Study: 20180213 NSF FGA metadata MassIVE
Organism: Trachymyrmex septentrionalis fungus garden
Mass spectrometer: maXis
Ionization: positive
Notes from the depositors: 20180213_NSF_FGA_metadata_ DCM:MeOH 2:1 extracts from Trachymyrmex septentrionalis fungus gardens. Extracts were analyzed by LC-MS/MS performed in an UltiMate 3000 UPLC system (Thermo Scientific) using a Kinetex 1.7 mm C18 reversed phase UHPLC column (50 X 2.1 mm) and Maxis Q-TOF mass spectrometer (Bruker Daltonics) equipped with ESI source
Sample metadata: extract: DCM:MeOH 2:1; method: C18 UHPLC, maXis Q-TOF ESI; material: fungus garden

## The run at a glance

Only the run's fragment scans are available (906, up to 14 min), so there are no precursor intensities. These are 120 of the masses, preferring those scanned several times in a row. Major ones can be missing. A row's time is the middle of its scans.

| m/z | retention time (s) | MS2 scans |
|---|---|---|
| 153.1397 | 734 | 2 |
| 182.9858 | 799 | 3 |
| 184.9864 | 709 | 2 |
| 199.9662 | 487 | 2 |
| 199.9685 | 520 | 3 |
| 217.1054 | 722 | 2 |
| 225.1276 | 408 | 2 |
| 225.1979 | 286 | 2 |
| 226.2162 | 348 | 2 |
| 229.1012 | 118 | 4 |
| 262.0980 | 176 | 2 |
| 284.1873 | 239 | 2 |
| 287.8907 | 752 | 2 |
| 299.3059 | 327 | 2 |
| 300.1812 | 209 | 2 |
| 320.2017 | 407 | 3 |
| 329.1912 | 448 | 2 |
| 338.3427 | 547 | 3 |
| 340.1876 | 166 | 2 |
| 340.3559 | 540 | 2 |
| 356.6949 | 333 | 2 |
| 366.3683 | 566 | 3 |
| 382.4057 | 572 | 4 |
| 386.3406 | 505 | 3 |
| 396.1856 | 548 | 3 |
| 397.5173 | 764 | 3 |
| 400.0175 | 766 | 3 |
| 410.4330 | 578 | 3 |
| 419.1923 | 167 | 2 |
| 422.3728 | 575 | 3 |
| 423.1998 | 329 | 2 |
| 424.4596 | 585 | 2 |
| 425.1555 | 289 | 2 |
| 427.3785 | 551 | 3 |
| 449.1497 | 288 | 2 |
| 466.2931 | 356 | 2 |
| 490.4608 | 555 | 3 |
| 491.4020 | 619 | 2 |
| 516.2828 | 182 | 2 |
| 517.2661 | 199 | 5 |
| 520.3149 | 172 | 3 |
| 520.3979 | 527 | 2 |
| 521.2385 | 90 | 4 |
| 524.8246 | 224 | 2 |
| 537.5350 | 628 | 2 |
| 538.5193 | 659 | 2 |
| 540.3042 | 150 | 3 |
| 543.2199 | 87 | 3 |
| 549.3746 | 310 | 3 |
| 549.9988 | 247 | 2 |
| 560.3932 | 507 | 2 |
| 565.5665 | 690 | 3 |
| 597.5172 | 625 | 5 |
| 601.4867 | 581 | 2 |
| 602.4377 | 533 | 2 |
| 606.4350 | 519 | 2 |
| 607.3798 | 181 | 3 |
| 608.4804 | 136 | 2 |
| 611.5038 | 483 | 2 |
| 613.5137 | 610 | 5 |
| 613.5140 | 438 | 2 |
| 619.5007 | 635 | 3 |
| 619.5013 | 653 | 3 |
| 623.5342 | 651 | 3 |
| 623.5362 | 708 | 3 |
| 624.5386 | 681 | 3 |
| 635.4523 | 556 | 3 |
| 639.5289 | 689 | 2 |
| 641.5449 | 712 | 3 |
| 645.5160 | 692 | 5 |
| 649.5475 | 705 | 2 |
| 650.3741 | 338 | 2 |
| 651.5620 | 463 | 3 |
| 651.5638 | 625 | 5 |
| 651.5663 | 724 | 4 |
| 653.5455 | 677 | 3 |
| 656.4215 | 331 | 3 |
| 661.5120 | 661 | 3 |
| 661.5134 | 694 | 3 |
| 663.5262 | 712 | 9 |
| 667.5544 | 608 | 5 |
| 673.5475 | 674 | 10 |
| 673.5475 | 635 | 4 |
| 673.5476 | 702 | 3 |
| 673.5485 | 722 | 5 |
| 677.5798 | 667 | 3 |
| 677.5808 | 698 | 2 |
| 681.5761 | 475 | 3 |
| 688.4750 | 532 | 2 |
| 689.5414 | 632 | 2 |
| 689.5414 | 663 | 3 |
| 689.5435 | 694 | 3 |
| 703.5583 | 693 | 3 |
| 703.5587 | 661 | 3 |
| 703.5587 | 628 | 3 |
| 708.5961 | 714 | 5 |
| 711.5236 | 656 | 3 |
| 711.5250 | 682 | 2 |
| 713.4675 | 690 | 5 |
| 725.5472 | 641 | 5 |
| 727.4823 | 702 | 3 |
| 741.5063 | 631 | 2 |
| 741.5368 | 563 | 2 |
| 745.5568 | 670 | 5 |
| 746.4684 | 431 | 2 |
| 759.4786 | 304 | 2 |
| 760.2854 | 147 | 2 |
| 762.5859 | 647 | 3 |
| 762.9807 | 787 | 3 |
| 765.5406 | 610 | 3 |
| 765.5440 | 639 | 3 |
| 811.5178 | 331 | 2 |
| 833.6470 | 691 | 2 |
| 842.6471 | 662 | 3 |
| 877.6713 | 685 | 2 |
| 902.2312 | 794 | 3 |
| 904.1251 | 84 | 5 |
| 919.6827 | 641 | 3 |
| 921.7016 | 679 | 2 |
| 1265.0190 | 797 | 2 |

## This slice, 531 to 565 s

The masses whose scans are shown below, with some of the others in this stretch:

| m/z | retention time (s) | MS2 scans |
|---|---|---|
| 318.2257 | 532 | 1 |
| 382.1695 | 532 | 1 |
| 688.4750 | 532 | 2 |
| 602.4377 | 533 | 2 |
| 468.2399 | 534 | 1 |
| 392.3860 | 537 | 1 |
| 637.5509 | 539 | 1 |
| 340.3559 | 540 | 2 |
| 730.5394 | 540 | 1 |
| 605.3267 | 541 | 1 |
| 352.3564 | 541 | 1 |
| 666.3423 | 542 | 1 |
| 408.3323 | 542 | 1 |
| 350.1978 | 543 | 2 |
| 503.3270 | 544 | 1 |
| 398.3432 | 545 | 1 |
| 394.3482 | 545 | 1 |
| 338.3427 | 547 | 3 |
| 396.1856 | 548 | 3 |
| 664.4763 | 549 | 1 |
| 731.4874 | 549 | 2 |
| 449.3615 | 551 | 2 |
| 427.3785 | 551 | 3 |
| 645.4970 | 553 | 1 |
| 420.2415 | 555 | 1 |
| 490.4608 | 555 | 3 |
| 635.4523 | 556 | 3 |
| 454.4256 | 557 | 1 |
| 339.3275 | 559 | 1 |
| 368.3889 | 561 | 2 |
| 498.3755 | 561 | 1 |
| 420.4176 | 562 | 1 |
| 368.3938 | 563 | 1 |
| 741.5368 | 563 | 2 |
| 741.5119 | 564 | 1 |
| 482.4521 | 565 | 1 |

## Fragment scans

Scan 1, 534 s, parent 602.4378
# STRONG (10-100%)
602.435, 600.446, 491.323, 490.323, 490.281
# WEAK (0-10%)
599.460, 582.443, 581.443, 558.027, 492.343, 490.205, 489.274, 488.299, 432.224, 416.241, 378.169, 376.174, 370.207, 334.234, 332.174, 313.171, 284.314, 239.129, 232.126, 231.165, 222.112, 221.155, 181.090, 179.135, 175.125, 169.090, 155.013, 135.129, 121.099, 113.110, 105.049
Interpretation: Ion formula probably C34H61NNaO6+. This scan alone may not settle the call. Confidence 0.82.
Fragment ions: 602.435 C34H61NNaO6+ precursor; 488.299 C26H43NNaO6+; 416.241 C22H35NNaO5+; 376.174 C18H27NNaO6+; 334.234 C18H33NNaO3+; 239.129 C13H19O4+; 222.112 C12H16NO3+; 221.155 C14H21O2+

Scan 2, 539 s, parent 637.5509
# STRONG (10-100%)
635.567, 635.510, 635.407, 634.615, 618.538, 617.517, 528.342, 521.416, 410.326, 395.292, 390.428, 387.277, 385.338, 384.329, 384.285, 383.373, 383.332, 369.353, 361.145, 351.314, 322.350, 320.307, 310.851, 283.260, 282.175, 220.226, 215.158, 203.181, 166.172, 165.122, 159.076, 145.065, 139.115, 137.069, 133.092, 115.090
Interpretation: Ion formula probably C38H73N2O5+. Some main peaks are unassigned, so the spectrum may be mixed.

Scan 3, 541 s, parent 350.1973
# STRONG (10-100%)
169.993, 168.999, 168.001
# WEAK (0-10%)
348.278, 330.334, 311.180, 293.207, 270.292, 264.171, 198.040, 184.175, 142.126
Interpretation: Ion formula probably C20H32NS2+. This scan alone may not settle the call.

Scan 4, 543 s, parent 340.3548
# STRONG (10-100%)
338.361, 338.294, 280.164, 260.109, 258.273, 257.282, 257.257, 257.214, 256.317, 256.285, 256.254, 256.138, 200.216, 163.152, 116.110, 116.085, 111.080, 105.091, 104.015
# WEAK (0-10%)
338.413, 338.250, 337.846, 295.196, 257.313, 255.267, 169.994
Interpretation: Ion formula probably C22H46NO+. This scan alone may not settle the call.

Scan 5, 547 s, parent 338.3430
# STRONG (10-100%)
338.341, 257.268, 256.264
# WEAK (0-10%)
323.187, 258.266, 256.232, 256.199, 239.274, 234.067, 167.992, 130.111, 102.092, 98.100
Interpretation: Ion C22H44NO+, likely [M+H]+ of C22H43NO; structure open. This scan alone may not settle the call. Confidence 0.87.
Fragment ions: 338.341 C22H44NO+ precursor; 256.264 C16H34NO+ loss of C6H10; 239.274 C17H35+ loss of C5H9NO; 102.092 C5H12NO+
Chance of each structure for C22H43NO [M+H]+: N-cyclohexylhexadecanamide, CCCCCCCCCCCCCCCC(=O)NC1CCCCC1: 0.31; none of these: 0.69

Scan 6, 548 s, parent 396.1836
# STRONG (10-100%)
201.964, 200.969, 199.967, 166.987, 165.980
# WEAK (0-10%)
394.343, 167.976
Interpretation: Ion formula probably C21H34NS3+. This scan alone may not settle the call. Some main peaks are unassigned, so the spectrum may be mixed.

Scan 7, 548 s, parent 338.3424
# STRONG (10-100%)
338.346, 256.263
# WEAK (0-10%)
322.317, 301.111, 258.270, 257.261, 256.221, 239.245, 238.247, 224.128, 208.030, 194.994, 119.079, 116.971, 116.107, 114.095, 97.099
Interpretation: Ion C22H44NO+, likely [M+H]+ of C22H43NO; structure open. This scan alone may not settle the call. Confidence 0.73.
Fragment ions: 256.263 C16H34NO+ loss of C6H10
Chance of each structure for C22H43NO [M+H]+: N-cyclohexylhexadecanamide, CCCCCCCCCCCCCCCC(=O)NC1CCCCC1: 0.24; none of these: 0.76

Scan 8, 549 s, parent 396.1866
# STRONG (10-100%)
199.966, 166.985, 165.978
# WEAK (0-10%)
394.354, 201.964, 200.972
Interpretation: Ion formula probably C21H34NS3+. This scan alone may not settle the call. Some main peaks are unassigned, so the spectrum may be mixed.

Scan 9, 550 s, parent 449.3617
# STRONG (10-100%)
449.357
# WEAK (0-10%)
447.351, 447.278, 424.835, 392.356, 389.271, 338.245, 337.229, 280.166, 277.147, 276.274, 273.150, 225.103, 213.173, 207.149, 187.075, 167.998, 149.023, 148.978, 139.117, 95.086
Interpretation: Ion formula probably C26H50NaO4+. Another ion of the same compound would help confirm this.

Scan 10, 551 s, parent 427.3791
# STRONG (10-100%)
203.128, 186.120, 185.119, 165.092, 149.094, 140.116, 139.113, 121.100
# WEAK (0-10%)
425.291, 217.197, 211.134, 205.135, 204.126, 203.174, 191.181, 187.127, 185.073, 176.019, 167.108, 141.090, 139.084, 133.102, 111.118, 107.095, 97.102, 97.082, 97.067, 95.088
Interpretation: Ion C26H51O4+, likely [M+H]+ of C26H50O4; structure open. Confidence 0.81. Likely class: Fatty Acyls. This scan alone may not settle the call.
Fragment ions: 203.128 C10H19O4+; 139.113 C9H15O+; 121.100 C9H13+; 97.102 C7H13+
Chance of each structure for C26H50O4 [M+H]+: Dioctyl sebacate, CCCCCCCCOC(=O)CCCCCCCCC(=O)OCCCCCCCC: 0.07; bis (2ethylhexyl) sebacate, CCCCC(CC)COC(=O)CCCCCCCCC(=O)OCC(CC)CCCC: 0.03; none of these: 0.90

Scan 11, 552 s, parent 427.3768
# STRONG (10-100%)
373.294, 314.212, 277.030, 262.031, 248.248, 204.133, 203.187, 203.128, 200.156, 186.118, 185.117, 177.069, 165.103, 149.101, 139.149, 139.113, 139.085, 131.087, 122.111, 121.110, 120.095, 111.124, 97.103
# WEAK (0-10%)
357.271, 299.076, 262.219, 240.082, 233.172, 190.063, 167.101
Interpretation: Ion C26H51O4+, likely [M+H]+ of C26H50O4; structure open. Some main peaks are unassigned, so the spectrum may be mixed.

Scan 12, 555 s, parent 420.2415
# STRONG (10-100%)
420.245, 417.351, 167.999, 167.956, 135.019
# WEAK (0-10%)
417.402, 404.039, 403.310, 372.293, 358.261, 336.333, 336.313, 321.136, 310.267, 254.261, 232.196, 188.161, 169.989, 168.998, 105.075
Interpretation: Ion formula probably C24H38NOS2+. This scan alone may not settle the call. Some main peaks are unassigned, so the spectrum may be mixed.

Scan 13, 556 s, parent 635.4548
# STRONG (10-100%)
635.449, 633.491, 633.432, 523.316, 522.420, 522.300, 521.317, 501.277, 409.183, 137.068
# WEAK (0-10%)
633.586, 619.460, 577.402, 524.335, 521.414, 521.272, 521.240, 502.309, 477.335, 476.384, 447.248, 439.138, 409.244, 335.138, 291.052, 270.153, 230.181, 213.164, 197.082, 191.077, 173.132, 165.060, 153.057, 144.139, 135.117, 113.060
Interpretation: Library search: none. Formula: undetermined. Fragments with one fitting formula: 173.132 C13H17+, 135.117 C10H15+.

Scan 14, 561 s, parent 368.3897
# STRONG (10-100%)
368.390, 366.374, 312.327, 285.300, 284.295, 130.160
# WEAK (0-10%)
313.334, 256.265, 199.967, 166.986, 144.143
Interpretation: Ion C24H50NO+, likely [M+H]+ of C24H49NO; structure open. Confidence 0.97. Likely class: Fatty Acyls.
Fragment ions: 368.390 C24H50NO+ precursor; 312.327 C20H42NO+ loss of C4H8; 284.295 C18H38NO+ loss of C6H12; 256.265 C16H34NO+

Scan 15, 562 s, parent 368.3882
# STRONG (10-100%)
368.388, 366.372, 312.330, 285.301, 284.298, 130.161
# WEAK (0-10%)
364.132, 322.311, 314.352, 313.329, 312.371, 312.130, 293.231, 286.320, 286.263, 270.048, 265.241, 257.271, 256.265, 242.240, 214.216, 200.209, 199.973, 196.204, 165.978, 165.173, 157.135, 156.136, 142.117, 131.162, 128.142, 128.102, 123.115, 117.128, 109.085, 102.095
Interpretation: Ion formula probably C24H50NO+. This scan alone may not settle the call.

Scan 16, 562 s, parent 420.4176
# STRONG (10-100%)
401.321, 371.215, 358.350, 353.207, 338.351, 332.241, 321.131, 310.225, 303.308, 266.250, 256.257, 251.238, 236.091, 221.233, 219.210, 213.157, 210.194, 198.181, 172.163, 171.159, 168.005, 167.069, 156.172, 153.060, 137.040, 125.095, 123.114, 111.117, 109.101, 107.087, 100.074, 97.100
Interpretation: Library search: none. Formula: undetermined. Fragments with one fitting formula: 111.117 C8H15+, 109.101 C8H13+, 97.100 C7H13+.

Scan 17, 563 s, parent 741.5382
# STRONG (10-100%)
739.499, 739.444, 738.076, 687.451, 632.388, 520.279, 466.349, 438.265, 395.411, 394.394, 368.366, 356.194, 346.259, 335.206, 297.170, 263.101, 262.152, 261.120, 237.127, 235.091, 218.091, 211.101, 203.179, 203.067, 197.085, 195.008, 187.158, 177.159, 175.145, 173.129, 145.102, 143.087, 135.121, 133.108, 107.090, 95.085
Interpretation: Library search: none. Formula: undetermined. Fragments with one fitting formula: 95.085 C7H11+.

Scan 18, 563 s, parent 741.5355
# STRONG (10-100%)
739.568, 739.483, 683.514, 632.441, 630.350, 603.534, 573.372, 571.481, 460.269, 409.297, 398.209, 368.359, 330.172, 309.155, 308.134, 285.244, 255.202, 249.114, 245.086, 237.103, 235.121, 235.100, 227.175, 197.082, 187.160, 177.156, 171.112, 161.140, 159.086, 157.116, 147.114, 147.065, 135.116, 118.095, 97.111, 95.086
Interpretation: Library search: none. Formula: undetermined. Fragments with one fitting formula: 161.140 C6H17N4O+, 95.086 C7H11+.

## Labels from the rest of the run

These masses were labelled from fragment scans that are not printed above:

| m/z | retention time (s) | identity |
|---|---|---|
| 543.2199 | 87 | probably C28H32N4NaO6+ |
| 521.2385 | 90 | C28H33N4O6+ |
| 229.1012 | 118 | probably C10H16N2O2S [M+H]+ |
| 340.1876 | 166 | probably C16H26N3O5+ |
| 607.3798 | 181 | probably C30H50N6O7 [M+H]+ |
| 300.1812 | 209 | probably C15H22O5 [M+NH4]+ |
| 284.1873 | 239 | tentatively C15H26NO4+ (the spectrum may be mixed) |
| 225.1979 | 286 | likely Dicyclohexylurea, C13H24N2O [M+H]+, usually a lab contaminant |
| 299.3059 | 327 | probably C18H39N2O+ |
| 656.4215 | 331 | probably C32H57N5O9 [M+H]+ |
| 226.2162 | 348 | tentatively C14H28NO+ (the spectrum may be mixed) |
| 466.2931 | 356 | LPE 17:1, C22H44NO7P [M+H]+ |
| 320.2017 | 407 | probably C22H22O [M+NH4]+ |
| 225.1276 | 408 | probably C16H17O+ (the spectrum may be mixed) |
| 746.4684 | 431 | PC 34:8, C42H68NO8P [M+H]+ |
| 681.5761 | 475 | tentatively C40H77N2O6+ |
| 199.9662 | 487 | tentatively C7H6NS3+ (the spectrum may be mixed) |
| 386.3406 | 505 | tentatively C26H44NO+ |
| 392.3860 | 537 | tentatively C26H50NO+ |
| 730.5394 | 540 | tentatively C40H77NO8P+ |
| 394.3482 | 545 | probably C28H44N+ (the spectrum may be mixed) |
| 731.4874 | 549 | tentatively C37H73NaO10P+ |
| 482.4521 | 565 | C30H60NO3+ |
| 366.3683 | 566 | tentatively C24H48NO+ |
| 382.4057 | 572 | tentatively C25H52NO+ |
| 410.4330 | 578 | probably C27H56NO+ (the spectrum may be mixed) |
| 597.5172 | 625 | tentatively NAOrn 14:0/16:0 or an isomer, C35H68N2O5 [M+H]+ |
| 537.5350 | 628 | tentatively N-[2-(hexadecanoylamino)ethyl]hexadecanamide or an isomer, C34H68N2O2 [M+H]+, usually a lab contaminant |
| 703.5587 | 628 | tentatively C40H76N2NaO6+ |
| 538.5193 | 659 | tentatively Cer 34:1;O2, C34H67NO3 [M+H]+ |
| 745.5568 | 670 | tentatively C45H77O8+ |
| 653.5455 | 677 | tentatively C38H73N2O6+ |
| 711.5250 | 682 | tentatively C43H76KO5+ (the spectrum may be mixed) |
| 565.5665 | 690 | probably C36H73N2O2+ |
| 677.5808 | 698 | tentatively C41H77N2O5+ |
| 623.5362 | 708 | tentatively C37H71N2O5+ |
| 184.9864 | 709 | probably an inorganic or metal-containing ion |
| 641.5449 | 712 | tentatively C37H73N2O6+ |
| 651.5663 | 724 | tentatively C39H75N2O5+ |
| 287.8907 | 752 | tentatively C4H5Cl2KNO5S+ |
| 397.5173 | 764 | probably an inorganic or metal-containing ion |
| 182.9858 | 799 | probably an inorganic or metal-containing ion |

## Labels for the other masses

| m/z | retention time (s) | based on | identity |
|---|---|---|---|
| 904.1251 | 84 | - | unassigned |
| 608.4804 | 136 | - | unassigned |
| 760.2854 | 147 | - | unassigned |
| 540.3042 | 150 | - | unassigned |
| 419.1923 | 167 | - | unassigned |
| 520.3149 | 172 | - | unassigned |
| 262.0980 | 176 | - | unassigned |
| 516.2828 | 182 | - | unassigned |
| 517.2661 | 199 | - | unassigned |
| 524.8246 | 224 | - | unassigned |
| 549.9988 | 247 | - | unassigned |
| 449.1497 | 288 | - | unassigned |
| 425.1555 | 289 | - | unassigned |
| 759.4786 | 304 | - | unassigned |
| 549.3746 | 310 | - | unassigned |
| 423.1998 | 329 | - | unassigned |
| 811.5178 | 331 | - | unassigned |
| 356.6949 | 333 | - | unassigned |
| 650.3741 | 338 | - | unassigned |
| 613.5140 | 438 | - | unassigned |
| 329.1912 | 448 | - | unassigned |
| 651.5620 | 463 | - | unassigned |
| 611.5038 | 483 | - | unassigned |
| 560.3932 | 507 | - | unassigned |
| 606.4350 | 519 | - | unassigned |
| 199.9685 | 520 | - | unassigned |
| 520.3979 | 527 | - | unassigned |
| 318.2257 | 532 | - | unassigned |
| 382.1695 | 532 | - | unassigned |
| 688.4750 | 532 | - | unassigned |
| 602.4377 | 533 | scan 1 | tentatively C34H61NNaO6+ |
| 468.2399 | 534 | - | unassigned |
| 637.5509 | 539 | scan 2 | tentatively C38H73N2O5+ (the spectrum may be mixed) |
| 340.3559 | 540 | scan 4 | tentatively C22H46NO+ |
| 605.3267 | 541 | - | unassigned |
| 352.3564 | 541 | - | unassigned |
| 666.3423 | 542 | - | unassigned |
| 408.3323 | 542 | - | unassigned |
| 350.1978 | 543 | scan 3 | tentatively C20H32NS2+ |
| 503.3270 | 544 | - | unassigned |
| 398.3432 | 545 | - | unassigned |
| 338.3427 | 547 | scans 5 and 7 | probably C22H43NO [M+H]+ |
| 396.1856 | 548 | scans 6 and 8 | tentatively C21H34NS3+ (the spectrum may be mixed) |
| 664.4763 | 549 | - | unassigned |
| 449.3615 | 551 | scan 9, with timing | probably [M+Na]+ of the molecule that gives 427.3785 (C26H50O4) |
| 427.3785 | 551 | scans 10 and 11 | probably C26H50O4 [M+H]+ |
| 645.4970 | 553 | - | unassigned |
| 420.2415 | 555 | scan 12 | tentatively C24H38NOS2+ (the spectrum may be mixed) |
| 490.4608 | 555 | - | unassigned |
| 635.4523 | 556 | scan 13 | unassigned |
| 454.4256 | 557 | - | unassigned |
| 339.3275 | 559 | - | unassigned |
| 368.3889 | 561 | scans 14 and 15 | probably C24H49NO [M+H]+ |
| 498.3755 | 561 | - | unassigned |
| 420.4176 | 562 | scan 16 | unassigned |
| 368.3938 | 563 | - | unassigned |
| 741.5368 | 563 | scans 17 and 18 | unassigned |
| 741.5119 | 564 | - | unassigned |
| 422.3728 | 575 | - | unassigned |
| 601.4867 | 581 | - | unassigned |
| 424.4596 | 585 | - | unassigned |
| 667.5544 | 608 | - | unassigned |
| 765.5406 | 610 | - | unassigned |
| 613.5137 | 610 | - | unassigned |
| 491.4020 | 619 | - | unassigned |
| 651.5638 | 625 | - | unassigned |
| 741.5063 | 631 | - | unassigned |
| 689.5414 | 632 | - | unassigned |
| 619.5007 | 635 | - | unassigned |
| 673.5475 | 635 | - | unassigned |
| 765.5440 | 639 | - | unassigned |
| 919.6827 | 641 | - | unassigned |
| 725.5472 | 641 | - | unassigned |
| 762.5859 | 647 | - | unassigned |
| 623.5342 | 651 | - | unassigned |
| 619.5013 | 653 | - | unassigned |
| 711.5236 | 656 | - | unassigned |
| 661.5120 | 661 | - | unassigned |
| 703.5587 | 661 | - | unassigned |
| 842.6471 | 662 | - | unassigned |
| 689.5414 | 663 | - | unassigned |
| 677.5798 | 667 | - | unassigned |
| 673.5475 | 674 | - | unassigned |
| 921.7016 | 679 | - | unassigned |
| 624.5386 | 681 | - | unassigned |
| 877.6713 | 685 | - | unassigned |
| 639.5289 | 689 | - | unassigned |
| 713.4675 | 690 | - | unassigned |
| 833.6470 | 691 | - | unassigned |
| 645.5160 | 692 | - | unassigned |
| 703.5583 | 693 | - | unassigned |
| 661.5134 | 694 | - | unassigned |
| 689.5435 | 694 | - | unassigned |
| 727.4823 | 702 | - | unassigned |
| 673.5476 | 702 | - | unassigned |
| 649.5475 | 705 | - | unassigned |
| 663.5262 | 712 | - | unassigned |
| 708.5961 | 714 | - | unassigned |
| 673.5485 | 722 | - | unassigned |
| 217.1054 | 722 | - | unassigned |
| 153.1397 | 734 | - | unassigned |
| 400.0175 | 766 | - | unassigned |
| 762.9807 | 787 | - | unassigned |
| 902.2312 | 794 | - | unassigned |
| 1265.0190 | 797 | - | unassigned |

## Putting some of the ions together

- At 551 s, 2 masses probably come from one molecule, C26H50O4: 427.3785 [M+H]+ and 449.3615 [M+Na]+.